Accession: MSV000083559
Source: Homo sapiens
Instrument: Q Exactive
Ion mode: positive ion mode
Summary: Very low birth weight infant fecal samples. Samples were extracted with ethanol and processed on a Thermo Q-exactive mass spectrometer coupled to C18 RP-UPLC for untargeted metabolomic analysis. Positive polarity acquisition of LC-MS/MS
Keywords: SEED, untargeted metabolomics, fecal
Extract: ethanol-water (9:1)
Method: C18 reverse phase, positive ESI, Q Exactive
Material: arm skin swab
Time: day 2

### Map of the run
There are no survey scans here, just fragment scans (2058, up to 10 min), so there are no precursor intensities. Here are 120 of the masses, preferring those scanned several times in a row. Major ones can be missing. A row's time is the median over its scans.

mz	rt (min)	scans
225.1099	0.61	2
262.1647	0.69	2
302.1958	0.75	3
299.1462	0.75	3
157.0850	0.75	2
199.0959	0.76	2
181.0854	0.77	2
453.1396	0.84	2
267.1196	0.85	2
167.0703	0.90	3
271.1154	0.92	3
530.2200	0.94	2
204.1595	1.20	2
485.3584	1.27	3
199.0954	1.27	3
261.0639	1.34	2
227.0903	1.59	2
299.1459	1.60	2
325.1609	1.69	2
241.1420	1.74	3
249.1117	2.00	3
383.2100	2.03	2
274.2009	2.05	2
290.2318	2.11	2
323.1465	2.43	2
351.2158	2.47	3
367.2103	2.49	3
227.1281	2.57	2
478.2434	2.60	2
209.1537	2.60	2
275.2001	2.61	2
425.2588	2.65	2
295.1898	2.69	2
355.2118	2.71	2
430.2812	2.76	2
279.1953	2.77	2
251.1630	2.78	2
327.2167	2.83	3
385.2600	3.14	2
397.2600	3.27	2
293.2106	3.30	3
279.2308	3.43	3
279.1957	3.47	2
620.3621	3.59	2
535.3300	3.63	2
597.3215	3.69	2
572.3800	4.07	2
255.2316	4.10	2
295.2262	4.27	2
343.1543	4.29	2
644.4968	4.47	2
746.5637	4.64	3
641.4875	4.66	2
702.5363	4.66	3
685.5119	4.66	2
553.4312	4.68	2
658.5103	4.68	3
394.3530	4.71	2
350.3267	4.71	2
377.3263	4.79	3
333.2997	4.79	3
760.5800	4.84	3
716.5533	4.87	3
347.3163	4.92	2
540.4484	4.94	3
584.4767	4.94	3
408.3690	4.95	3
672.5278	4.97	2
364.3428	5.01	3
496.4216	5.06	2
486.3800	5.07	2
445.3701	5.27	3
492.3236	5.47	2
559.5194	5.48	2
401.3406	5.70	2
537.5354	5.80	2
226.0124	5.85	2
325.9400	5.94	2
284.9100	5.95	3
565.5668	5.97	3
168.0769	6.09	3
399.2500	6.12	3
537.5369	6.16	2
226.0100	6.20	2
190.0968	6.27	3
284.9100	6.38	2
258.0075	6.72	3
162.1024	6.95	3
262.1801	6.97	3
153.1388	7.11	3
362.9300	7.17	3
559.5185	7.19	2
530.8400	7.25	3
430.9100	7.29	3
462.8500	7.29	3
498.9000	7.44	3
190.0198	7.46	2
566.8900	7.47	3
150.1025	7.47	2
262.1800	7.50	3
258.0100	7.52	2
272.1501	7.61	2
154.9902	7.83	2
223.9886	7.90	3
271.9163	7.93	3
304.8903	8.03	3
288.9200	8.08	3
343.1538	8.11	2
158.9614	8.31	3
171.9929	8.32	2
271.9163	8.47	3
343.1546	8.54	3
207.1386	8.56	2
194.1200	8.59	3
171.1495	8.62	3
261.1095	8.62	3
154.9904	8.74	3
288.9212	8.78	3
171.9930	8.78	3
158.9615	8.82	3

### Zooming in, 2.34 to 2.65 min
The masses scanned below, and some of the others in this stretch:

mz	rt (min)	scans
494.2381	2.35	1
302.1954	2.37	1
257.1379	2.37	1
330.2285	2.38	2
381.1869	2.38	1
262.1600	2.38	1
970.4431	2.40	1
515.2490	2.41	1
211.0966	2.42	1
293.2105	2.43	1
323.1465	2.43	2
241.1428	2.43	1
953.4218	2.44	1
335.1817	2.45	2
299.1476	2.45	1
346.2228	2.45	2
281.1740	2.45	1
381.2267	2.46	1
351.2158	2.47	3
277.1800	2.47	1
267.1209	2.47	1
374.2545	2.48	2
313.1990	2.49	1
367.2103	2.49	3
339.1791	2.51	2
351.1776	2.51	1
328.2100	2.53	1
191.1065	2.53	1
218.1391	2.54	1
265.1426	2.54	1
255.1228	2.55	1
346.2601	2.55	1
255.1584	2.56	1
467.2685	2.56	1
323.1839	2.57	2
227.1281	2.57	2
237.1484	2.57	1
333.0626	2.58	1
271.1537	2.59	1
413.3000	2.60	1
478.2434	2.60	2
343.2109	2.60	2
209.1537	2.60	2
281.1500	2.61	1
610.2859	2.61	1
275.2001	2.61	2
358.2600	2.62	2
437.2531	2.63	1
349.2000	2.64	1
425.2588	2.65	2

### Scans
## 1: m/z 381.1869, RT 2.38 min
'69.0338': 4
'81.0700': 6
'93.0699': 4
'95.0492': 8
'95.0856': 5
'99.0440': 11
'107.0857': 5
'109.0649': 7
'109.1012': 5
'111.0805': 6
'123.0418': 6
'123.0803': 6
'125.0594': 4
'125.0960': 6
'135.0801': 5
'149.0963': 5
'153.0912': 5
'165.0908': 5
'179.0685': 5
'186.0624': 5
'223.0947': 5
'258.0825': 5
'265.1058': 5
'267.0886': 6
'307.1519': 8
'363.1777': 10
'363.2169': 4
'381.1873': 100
C18H30NaO7+; most likely C18H30O7 as [M+Na]+. No structure assigned. A better scan would help confirm this.
Fragment ions: m/z 381.1873 C18H30NaO7+ precursor; m/z 363.1777 C18H28NaO6+; m/z 307.1519 C15H24NaO5+; m/z 265.1058 C12H18NaO5+; m/z 223.0947 C10H16NaO4+; m/z 179.0685 C8H12NaO3+; m/z 165.0908 C10H13O2+; m/z 153.0912 C9H13O2+; m/z 149.0963 C10H13O+; m/z 135.0801 C9H11O+; m/z 125.0594 C7H9O2+; m/z 123.0418 C5H8NaO2+; m/z 111.0805 C7H11O+; m/z 109.1012 C8H13+; m/z 109.0649 C7H9O+; m/z 107.0857 C8H11+; m/z 99.0440 C5H7O2+; m/z 95.0856 C7H11+; m/z 95.0492 C6H7O+; m/z 93.0699 C7H9+; m/z 81.0700 C6H9+; m/z 69.0338 C4H5O+

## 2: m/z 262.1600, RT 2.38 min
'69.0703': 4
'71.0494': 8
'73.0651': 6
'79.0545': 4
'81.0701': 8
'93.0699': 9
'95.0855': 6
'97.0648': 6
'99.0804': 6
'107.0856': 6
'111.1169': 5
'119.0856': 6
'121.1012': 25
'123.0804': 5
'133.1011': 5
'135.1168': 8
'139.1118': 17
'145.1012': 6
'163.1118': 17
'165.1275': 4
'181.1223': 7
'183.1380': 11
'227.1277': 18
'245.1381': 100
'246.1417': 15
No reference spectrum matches. No formula scored well. Small ions: 95.0855 C7H11+, 81.0701 C6H9+.

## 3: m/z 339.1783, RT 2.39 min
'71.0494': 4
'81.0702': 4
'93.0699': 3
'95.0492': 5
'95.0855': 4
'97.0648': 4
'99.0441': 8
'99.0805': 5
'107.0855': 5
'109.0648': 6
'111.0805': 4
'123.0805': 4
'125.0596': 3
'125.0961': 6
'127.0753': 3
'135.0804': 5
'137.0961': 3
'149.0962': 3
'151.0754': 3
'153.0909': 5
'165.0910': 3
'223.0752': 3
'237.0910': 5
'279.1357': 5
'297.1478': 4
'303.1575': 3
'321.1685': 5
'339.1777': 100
Tentative composition C18H27O6+. A better scan would help confirm this.
Fragment ions: m/z 339.1777 C18H27O6+ precursor; m/z 321.1685 C18H25O5+; m/z 303.1575 C18H23O4+; m/z 237.0910 C16H13O2+; m/z 223.0752 C15H11O2+; m/z 165.0910 C10H13O2+; m/z 153.0909 C9H13O2+; m/z 151.0754 C9H11O2+; m/z 149.0962 C10H13O+; m/z 137.0961 C9H13O+; m/z 135.0804 C9H11O+; m/z 127.0753 C7H11O2+; m/z 125.0596 C7H9O2+; m/z 111.0805 C7H11O+; m/z 109.0648 C7H9O+; m/z 107.0855 C8H11+; m/z 99.0805 C6H11O+; m/z 99.0441 C5H7O2+; m/z 97.0648 C6H9O+; m/z 95.0855 C7H11+; m/z 95.0492 C6H7O+; m/z 93.0699 C7H9+; m/z 81.0702 C6H9+; m/z 71.0494 C4H7O+

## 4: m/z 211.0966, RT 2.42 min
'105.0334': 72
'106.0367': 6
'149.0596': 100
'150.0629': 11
Tentatively 2-(2-Hydroxyethoxy)ethyl benzoate, O=C(OCCOCCO)c1ccccc1 or a related isomer (C11H14O4, [M+H]+).
Fragment ions: m/z 149.0596 C9H9O2+; m/z 105.0334 C7H5O+
Possible structures for C11H14O4 [M+H]+ (probability): 0.44 2-(2-Hydroxyethoxy)ethyl benzoate, O=C(OCCOCCO)c1ccccc1; 0.56 other

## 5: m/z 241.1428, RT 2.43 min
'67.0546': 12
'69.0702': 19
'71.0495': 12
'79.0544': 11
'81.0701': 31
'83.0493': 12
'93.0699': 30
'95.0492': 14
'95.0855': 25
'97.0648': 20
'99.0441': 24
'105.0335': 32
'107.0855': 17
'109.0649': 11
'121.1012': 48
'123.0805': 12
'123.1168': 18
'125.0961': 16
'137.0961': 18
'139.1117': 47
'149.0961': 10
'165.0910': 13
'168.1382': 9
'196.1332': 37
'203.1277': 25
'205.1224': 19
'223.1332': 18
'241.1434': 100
Ion formula C13H21O4+; adduct and structure open. A better scan would help confirm this.
Fragment ions: m/z 241.1434 C13H21O4+ precursor; m/z 223.1332 C13H19O3+; m/z 205.1224 C13H17O2+; m/z 203.1277 C10H19O4+; m/z 165.0910 C10H13O2+; m/z 149.0961 C10H13O+; m/z 139.1117 C9H15O+; m/z 137.0961 C9H13O+; m/z 123.1168 C9H15+; m/z 109.0649 C7H9O+; m/z 107.0855 C8H11+; m/z 105.0335 C7H5O+; m/z 99.0441 C5H7O2+; m/z 97.0648 C6H9O+; m/z 95.0855 C7H11+; m/z 95.0492 C6H7O+; m/z 93.0699 C7H9+; m/z 83.0493 C5H7O+; m/z 81.0701 C6H9+; m/z 79.0544 C6H7+; m/z 71.0495 C4H7O+; m/z 69.0702 C5H9+; m/z 67.0546 C5H7+
Possible structures for C13H20O4 [M+H]+ (probability): 0.09 tridecane-2,5,8,11-tetrone, CCC(=O)CCC(=O)CCC(=O)CCC(C)=O; 0.05 tridecane-2,5,8,12-tetrone, CC(=O)CCCC(=O)CCC(=O)CCC(C)=O; 0.05 tridecane-2,5,9,12-tetrone, CC(=O)CCC(=O)CCCC(=O)CCC(C)=O; 0.81 other

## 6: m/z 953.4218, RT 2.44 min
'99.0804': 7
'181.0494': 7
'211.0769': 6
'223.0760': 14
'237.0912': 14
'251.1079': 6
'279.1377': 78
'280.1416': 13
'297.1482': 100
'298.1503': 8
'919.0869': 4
Tentative composition C50H65O18+.
Fragment ions: m/z 297.1482 C19H21O3+; m/z 279.1377 C19H19O2+; m/z 251.1079 C17H15O2+; m/z 237.0912 C16H13O2+; m/z 223.0760 C15H11O2+; m/z 211.0769 C14H11O2+; m/z 181.0494 C9H9O4+; m/z 99.0804 C6H11O+
Possible structures for C25H32O9 [2M+H]+ (probability): 0.24 OCC1OC(OC2CCc3ccc(O)c(c3)-c3cc(ccc3O)CCC(O)C2)C(O)C(O)C1O; 0.76 other

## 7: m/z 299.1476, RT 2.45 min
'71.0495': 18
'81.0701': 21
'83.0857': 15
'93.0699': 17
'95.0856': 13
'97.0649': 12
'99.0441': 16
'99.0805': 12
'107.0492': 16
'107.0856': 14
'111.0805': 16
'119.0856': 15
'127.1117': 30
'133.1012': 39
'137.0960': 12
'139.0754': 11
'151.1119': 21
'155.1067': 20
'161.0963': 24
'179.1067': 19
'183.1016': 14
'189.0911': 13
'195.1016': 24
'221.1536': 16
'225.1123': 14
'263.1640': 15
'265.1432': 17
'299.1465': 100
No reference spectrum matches. Candidate ion formulas, none certain: C15H23O6+, score 0.42. Neutral losses: C6H10O5 to 137.0960, C6H12O6 to 119.0856. Small ions: 133.1012 C10H13+, 119.0856 C9H11+, 107.0856 C8H11+, 95.0856 C7H11+, 93.0699 C7H9+, 83.0857 C6H11+, 81.0701 C6H9+.

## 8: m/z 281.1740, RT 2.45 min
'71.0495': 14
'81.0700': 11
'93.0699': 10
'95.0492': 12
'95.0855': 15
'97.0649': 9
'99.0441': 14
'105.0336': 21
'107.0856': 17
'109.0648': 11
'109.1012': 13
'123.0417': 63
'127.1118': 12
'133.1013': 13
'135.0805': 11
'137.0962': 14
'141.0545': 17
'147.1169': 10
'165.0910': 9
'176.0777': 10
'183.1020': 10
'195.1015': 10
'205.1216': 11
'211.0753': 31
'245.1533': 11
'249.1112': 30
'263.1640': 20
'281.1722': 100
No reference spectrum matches. No formula scored well. Neutral losses: H2O to 263.1640, 2 H2O to 245.1533. Small ions: 147.1169 C11H15+, 133.1013 C10H13+, 109.1012 C8H13+, 107.0856 C8H11+, 95.0855 C7H11+, 93.0699 C7H9+, 81.0700 C6H9+.

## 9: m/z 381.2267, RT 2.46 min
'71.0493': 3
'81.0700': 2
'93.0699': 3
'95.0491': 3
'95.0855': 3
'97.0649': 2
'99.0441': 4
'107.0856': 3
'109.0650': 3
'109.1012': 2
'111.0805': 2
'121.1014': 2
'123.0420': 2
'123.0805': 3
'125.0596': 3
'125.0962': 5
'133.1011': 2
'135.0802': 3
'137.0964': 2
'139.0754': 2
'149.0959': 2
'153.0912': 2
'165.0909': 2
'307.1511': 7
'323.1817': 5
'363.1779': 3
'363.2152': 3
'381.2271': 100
Tentative composition C21H33O6+.
Fragment ions: m/z 381.2271 C21H33O6+ precursor; m/z 363.2152 C21H31O5+; m/z 165.0909 C10H13O2+; m/z 153.0912 C9H13O2+; m/z 149.0959 C10H13O+; m/z 139.0754 C8H11O2+; m/z 137.0964 C9H13O+; m/z 135.0802 C9H11O+; m/z 133.1011 C10H13+; m/z 125.0596 C7H9O2+; m/z 111.0805 C7H11O+; m/z 109.1012 C8H13+; m/z 109.0650 C7H9O+; m/z 107.0856 C8H11+; m/z 99.0441 C5H7O2+; m/z 97.0649 C6H9O+; m/z 95.0855 C7H11+; m/z 95.0491 C6H7O+; m/z 93.0699 C7H9+; m/z 81.0700 C6H9+; m/z 71.0493 C4H7O+

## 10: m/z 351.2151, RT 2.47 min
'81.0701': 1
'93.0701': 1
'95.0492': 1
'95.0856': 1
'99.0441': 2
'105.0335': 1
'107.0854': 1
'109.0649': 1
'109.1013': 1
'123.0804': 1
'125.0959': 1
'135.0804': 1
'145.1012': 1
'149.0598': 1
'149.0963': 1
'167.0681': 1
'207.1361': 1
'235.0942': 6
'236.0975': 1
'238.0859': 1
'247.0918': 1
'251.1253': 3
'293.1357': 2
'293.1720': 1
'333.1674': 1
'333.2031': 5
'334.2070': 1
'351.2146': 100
Tentative composition C18H32NaO5+.
Fragment ions: m/z 351.2146 C18H32NaO5+ precursor; m/z 333.2031 C18H30NaO4+; m/z 293.1720 C15H26NaO4+; m/z 293.1357 C14H22NaO5+; m/z 251.1253 C12H20NaO4+; m/z 235.0942 C11H16NaO4+; m/z 207.1361 C11H20NaO2+; m/z 167.0681 C7H12NaO3+; m/z 149.0963 C10H13O+; m/z 149.0598 C9H9O2+; m/z 145.1012 C11H13+; m/z 135.0804 C9H11O+; m/z 109.1013 C8H13+; m/z 109.0649 C7H9O+; m/z 107.0854 C8H11+; m/z 105.0335 C7H5O+; m/z 99.0441 C5H7O2+; m/z 95.0856 C7H11+; m/z 95.0492 C6H7O+; m/z 93.0701 C7H9+; m/z 81.0701 C6H9+

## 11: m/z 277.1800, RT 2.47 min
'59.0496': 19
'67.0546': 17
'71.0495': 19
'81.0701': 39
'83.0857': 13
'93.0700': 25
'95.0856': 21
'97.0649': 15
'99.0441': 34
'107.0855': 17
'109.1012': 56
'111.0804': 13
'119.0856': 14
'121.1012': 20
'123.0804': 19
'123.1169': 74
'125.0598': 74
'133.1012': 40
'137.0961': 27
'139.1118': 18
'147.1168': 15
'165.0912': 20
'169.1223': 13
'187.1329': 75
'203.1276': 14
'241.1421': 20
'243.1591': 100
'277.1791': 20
Ion formula C17H25O3+; adduct and structure open.
Fragment ions: m/z 277.1791 C17H25O3+ precursor; m/z 187.1329 C10H19O3+; m/z 169.1223 C10H17O2+; m/z 165.0912 C10H13O2+; m/z 147.1168 C11H15+; m/z 139.1118 C9H15O+; m/z 137.0961 C9H13O+; m/z 133.1012 C10H13+; m/z 125.0598 C7H9O2+; m/z 123.1169 C9H15+; m/z 119.0856 C9H11+; m/z 111.0804 C7H11O+; m/z 109.1012 C8H13+; m/z 107.0855 C8H11+; m/z 99.0441 C5H7O2+; m/z 97.0649 C6H9O+; m/z 95.0856 C7H11+; m/z 93.0700 C7H9+; m/z 83.0857 C6H11+; m/z 81.0701 C6H9+; m/z 71.0495 C4H7O+; m/z 67.0546 C5H7+; m/z 59.0496 C3H7O+

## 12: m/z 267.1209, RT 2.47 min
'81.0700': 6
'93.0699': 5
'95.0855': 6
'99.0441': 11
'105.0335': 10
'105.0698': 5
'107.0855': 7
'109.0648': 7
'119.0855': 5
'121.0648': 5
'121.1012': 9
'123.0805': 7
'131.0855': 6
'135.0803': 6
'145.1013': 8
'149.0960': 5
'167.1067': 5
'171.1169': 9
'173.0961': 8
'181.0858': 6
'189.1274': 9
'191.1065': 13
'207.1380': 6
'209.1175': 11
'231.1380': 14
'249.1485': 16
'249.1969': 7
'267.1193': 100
C12H20NaO5+; most likely C12H20O5 as [M+Na]+. No structure assigned.
Fragment ions: m/z 267.1193 C12H20NaO5+ precursor; m/z 209.1175 C12H17O3+; m/z 191.1065 C12H15O2+; m/z 181.0858 C10H13O3+; m/z 173.0961 C12H13O+; m/z 167.1067 C10H15O2+; m/z 149.0960 C10H13O+; m/z 145.1013 C11H13+; m/z 135.0803 C9H11O+; m/z 131.0855 C10H11+; m/z 121.0648 C8H9O+; m/z 119.0855 C9H11+; m/z 109.0648 C7H9O+; m/z 107.0855 C8H11+; m/z 105.0698 C8H9+; m/z 105.0335 C7H5O+; m/z 99.0441 C5H7O2+; m/z 95.0855 C7H11+; m/z 93.0699 C7H9+; m/z 81.0700 C6H9+

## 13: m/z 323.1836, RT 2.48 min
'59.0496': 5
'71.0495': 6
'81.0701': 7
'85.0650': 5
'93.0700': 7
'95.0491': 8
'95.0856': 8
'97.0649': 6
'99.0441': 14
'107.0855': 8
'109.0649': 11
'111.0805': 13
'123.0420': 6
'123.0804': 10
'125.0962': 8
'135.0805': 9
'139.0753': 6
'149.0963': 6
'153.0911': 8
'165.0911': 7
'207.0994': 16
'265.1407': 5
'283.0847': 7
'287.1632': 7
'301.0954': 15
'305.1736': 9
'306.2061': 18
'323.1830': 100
Ion formula C18H27O5+; adduct and structure open. A better scan would help confirm this.
Fragment ions: m/z 323.1830 C18H27O5+ precursor; m/z 305.1736 C18H25O4+; m/z 287.1632 C18H23O3+; m/z 165.0911 C10H13O2+; m/z 153.0911 C9H13O2+; m/z 149.0963 C10H13O+; m/z 139.0753 C8H11O2+; m/z 135.0805 C9H11O+; m/z 111.0805 C7H11O+; m/z 109.0649 C7H9O+; m/z 107.0855 C8H11+; m/z 99.0441 C5H7O2+; m/z 97.0649 C6H9O+; m/z 95.0856 C7H11+; m/z 95.0491 C6H7O+; m/z 93.0700 C7H9+; m/z 85.0650 C5H9O+; m/z 81.0701 C6H9+; m/z 71.0495 C4H7O+; m/z 59.0496 C3H7O+

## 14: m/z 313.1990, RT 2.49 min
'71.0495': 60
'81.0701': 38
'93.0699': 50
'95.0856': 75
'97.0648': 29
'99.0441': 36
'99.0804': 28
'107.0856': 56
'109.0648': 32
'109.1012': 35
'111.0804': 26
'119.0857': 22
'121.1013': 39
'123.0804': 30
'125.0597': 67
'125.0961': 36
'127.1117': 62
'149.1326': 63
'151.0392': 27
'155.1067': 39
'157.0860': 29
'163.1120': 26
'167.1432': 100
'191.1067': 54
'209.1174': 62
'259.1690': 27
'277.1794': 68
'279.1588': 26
C17H29O5+; most likely C17H28O5 as [M+H]+. No structure assigned.
Fragment ions: m/z 279.1588 C16H23O4+; m/z 277.1794 C17H25O3+; m/z 259.1690 C17H23O2+; m/z 209.1174 C12H17O3+; m/z 167.1432 C11H19O+; m/z 163.1120 C11H15O+; m/z 157.0860 C8H13O3+; m/z 155.1067 C9H15O2+; m/z 151.0392 C8H7O3+; m/z 149.1326 C11H17+; m/z 127.1117 C8H15O+; m/z 125.0597 C7H9O2+; m/z 119.0857 C9H11+; m/z 111.0804 C7H11O+; m/z 109.1012 C8H13+; m/z 109.0648 C7H9O+; m/z 107.0856 C8H11+; m/z 99.0804 C6H11O+; m/z 99.0441 C5H7O2+; m/z 97.0648 C6H9O+; m/z 95.0856 C7H11+; m/z 93.0699 C7H9+; m/z 81.0701 C6H9+; m/z 71.0495 C4H7O+

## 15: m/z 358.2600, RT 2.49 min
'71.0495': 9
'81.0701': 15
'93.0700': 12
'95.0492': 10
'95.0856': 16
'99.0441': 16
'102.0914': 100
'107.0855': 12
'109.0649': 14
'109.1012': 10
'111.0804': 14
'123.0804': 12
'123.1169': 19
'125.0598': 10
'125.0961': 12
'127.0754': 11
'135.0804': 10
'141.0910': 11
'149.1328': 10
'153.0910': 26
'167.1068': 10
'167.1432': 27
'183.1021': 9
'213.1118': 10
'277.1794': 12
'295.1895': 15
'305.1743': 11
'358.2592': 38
Tentative composition C19H36NO5+. A better scan would help confirm this.
Fragment ions: m/z 358.2592 C19H36NO5+ precursor; m/z 295.1895 C17H27O4+; m/z 277.1794 C17H25O3+; m/z 213.1118 C11H17O4+; m/z 183.1021 C10H15O3+; m/z 167.1432 C11H19O+; m/z 167.1068 C10H15O2+; m/z 153.0910 C9H13O2+; m/z 149.1328 C11H17+; m/z 141.0910 C8H13O2+; m/z 135.0804 C9H11O+; m/z 127.0754 C7H11O2+; m/z 125.0598 C7H9O2+; m/z 123.1169 C9H15+; m/z 111.0804 C7H11O+; m/z 109.1012 C8H13+; m/z 109.0649 C7H9O+; m/z 107.0855 C8H11+; m/z 102.0914 C5H12NO+; m/z 99.0441 C5H7O2+; m/z 95.0856 C7H11+; m/z 95.0492 C6H7O+; m/z 93.0700 C7H9+; m/z 81.0701 C6H9+; m/z 71.0495 C4H7O+

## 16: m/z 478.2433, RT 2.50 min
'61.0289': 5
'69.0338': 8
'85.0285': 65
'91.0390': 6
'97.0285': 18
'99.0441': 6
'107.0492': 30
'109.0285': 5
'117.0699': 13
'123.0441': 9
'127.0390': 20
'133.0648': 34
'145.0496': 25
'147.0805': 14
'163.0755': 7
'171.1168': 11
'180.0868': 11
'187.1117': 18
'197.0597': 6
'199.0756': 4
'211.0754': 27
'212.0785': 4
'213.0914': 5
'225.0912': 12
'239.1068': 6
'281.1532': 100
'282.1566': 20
Tentatively Aceroside I, OCC1OC(Oc2ccc3cc2Oc2ccc(cc2)CCC(O)CCCC3)C(O)C(O)C1O or a related isomer (C25H32O8, [M+NH4]+).
Fragment ions: m/z 281.1532 C19H21O2+; m/z 239.1068 C16H15O2+; m/z 225.0912 C15H13O2+; m/z 213.0914 C14H13O2+; m/z 211.0754 C14H11O2+; m/z 199.0756 C13H11O2+; m/z 197.0597 C13H9O2+; m/z 187.1117 C13H15O+; m/z 180.0868 C6H14NO5+; m/z 171.1168 C13H15+; m/z 163.0755 C10H11O2+; m/z 147.0805 C10H11O+; m/z 145.0496 C6H9O4+; m/z 133.0648 C9H9O+; m/z 127.0390 C6H7O3+; m/z 123.0441 C7H7O2+; m/z 117.0699 C9H9+; m/z 109.0285 C6H5O2+; m/z 107.0492 C7H7O+; m/z 99.0441 C5H7O2+; m/z 97.0285 C5H5O2+; m/z 91.0390 C3H7O3+; m/z 85.0285 C4H5O2+; m/z 69.0338 C4H5O+; m/z 61.0289 C2H5O2+
Possible structures for C25H32O8 [M+NH4]+ (probability): 0.20 Aceroside I, OCC1OC(Oc2ccc3cc2Oc2ccc(cc2)CCC(O)CCCC3)C(O)C(O)C1O; 0.10 Aceroside B1, OCC1OC(Oc2ccc3cc2Oc2ccc(cc2)CCCCC(O)CC3)C(O)C(O)C1O; 0.03 OCC1OC(Oc2cc3ccc2Oc2ccc(cc2)CCC(O)CCCC3)C(O)C(O)C1O; 0.67 other

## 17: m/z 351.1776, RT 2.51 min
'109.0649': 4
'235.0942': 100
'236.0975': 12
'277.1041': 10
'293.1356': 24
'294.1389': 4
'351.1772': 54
C17H28NaO6+; most likely C17H28O6 as [M+Na]+. No structure assigned.
Fragment ions: m/z 351.1772 C17H28NaO6+ precursor; m/z 293.1356 C14H22NaO5+; m/z 277.1041 C13H18NaO5+; m/z 235.0942 C11H16NaO4+; m/z 109.0649 C7H9O+

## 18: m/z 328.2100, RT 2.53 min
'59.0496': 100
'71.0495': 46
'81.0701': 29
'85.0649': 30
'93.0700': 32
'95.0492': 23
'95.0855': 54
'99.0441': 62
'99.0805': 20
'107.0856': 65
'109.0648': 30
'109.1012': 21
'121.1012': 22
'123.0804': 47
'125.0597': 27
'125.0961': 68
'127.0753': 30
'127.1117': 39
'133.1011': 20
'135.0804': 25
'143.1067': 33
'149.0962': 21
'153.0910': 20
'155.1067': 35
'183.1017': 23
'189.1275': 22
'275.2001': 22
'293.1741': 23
Tentative composition C17H30NO5+. Another ion of the same compound would help confirm this.
Fragment ions: m/z 293.1741 C17H25O4+; m/z 183.1017 C10H15O3+; m/z 155.1067 C9H15O2+; m/z 153.0910 C9H13O2+; m/z 149.0962 C10H13O+; m/z 143.1067 C8H15O2+; m/z 135.0804 C9H11O+; m/z 133.1011 C10H13+; m/z 127.1117 C8H15O+; m/z 127.0753 C7H11O2+; m/z 125.0597 C7H9O2+; m/z 109.1012 C8H13+; m/z 109.0648 C7H9O+; m/z 107.0856 C8H11+; m/z 99.0805 C6H11O+; m/z 99.0441 C5H7O2+; m/z 95.0855 C7H11+; m/z 95.0492 C6H7O+; m/z 93.0700 C7H9+; m/z 85.0649 C5H9O+; m/z 81.0701 C6H9+; m/z 71.0495 C4H7O+; m/z 59.0496 C3H7O+

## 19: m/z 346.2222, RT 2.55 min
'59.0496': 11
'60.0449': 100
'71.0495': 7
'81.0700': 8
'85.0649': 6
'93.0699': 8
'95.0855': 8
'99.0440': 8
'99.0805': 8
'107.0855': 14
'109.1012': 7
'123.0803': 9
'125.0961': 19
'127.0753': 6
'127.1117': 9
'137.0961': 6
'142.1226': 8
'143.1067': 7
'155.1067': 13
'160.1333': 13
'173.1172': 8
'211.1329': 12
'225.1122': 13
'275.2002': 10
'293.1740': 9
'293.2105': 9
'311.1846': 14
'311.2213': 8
Elutes with scan 17, and the two masses fit one molecule, C17H28O6, as [M+Na]+ there and [M+NH4]+ here. The ion is then C17H32NO6+.
Fragment ions: m/z 311.1846 C17H27O5+; m/z 293.1740 C17H25O4+; m/z 211.1329 C12H19O3+; m/z 173.1172 C9H17O3+; m/z 160.1333 C8H18NO2+; m/z 155.1067 C9H15O2+; m/z 143.1067 C8H15O2+; m/z 137.0961 C9H13O+; m/z 127.1117 C8H15O+; m/z 127.0753 C7H11O2+; m/z 109.1012 C8H13+; m/z 107.0855 C8H11+; m/z 99.0805 C6H11O+; m/z 99.0440 C5H7O2+; m/z 95.0855 C7H11+; m/z 93.0699 C7H9+; m/z 85.0649 C5H9O+; m/z 81.0700 C6H9+; m/z 71.0495 C4H7O+; m/z 59.0496 C3H7O+

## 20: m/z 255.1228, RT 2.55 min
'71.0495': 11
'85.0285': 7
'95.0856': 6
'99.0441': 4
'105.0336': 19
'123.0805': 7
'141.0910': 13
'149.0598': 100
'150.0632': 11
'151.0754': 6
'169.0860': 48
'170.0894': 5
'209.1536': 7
Tentatively 2-[2-(2-hydroxyethoxy)ethoxy]ethyl benzoate, O=C(OCCOCCOCCO)c1ccccc1 (C13H18O5, [M+H]+).
Fragment ions: m/z 169.0860 C9H13O3+; m/z 151.0754 C9H11O2+; m/z 149.0598 C9H9O2+; m/z 141.0910 C8H13O2+; m/z 105.0336 C7H5O+; m/z 99.0441 C5H7O2+; m/z 95.0856 C7H11+; m/z 85.0285 C4H5O2+; m/z 71.0495 C4H7O+
Possible structures for C13H18O5 [M+H]+ (probability): 0.61 2-[2-(2-hydroxyethoxy)ethoxy]ethyl benzoate, O=C(OCCOCCOCCO)c1ccccc1; 0.39 other

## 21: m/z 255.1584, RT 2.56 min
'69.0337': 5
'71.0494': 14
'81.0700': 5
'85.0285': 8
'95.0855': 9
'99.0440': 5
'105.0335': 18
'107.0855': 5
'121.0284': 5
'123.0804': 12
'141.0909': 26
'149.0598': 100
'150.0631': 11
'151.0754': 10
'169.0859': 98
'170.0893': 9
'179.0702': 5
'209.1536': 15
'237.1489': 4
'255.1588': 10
C14H23O4+; most likely C14H22O4 as [M+H]+. No structure assigned.
Fragment ions: m/z 255.1588 C14H23O4+ precursor; m/z 237.1489 C14H21O3+; m/z 209.1536 C13H21O2+; m/z 169.0859 C9H13O3+; m/z 151.0754 C9H11O2+; m/z 141.0909 C8H13O2+; m/z 121.0284 C7H5O2+; m/z 107.0855 C8H11+; m/z 105.0335 C7H5O+; m/z 99.0440 C5H7O2+; m/z 95.0855 C7H11+; m/z 85.0285 C4H5O2+; m/z 81.0700 C6H9+; m/z 71.0494 C4H7O+; m/z 69.0337 C4H5O+

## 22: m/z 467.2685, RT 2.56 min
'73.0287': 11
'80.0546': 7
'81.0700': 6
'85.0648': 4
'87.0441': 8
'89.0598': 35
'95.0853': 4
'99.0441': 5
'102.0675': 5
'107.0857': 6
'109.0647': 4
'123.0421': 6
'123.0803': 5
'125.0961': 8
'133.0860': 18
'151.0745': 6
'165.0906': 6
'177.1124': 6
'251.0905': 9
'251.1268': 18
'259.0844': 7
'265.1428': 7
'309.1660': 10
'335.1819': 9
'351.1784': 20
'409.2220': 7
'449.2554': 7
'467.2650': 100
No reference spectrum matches. No formula scored well. Small ions: 107.0857 C8H11+, 95.0853 C7H11+, 89.0598 C4H9O2+, 87.0441 C4H7O2+, 81.0700 C6H9+, 73.0287 C3H5O2+. Commonly read as 89.0598 (polyethylene glycol unit), though other structures fit.

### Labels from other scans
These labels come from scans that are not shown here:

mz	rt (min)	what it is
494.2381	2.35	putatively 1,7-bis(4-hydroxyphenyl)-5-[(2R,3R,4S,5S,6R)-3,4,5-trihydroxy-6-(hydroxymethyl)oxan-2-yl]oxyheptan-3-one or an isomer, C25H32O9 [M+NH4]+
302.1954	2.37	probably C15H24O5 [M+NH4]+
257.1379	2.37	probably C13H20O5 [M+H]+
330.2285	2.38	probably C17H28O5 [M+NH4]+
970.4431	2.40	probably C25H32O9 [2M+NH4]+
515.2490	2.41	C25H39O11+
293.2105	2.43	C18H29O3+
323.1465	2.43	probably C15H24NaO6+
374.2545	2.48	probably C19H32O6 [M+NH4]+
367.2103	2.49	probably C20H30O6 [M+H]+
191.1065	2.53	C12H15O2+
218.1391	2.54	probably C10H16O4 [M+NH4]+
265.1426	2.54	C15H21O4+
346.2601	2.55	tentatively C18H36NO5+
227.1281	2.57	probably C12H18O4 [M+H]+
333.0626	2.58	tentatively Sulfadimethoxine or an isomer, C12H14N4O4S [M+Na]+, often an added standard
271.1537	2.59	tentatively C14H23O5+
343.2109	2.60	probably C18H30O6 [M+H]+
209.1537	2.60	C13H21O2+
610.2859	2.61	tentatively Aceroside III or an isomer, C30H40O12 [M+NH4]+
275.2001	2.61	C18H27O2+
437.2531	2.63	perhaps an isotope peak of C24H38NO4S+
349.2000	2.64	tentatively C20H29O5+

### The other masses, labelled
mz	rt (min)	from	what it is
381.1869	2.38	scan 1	probably C18H30O7 [M+Na]+
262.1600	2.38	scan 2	not assigned
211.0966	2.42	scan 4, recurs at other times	tentatively 2-(2-Hydroxyethoxy)ethyl benzoate or an isomer, C11H14O4 [M+H]+, usually a lab contaminant (perhaps background, or a peak's tail)
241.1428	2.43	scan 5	probably C13H21O4+
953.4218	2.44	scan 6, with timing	probably [2M+H]+ of the molecule that gives 970.4431 (C25H32O9)
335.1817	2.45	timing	probably [M+Na]+ of the molecule that gives 313.1990 (C17H28O5)
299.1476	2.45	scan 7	not assigned
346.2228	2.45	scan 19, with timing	probably [M+NH4]+ of the molecule that gives 351.1776 (C17H28O6)
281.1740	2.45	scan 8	not assigned
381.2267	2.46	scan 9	tentatively C21H33O6+
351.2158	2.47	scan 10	tentatively C18H32NaO5+
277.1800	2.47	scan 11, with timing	probably [M+H-2H2O]+ of the molecule that gives 313.1990 (C17H28O5)
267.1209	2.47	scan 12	probably C12H20O5 [M+Na]+
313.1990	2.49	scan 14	probably C17H28O5 [M+H]+
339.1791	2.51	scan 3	tentatively C18H27O6+
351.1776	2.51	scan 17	probably C17H28O6 [M+Na]+
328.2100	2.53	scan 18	tentatively C17H30NO5+
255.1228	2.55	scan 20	tentatively 2-[2-(2-hydroxyethoxy)ethoxy]ethyl benzoate, C13H18O5 [M+H]+, usually a lab contaminant
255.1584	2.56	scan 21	probably C14H22O4 [M+H]+
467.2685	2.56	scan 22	not assigned
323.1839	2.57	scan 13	probably C18H27O5+
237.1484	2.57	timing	probably [M+H-H2O]+ of the molecule that gives 255.1584 (C14H22O4)
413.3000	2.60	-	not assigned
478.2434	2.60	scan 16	tentatively Aceroside I or an isomer, C25H32O8 [M+NH4]+
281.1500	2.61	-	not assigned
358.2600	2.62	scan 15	tentatively C19H36NO5+
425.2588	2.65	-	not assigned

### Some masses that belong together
- At 2.40 min, 2 masses probably come from one molecule, C25H32O9: 970.4431 [2M+NH4]+ and 953.4218 [2M+H]+.
- At 2.49 min, 3 masses probably come from one molecule, C17H28O5: 313.1990 [M+H]+, 335.1817 [M+Na]+ and 277.1800 [M+H-2H2O]+.
- At 2.51 min, 2 masses probably come from one molecule, C17H28O6: 351.1776 [M+Na]+ and 346.2228 [M+NH4]+.
- At 2.56 min, 2 masses probably come from one molecule, C14H22O4: 255.1584 [M+H]+ and 237.1484 [M+H-H2O]+.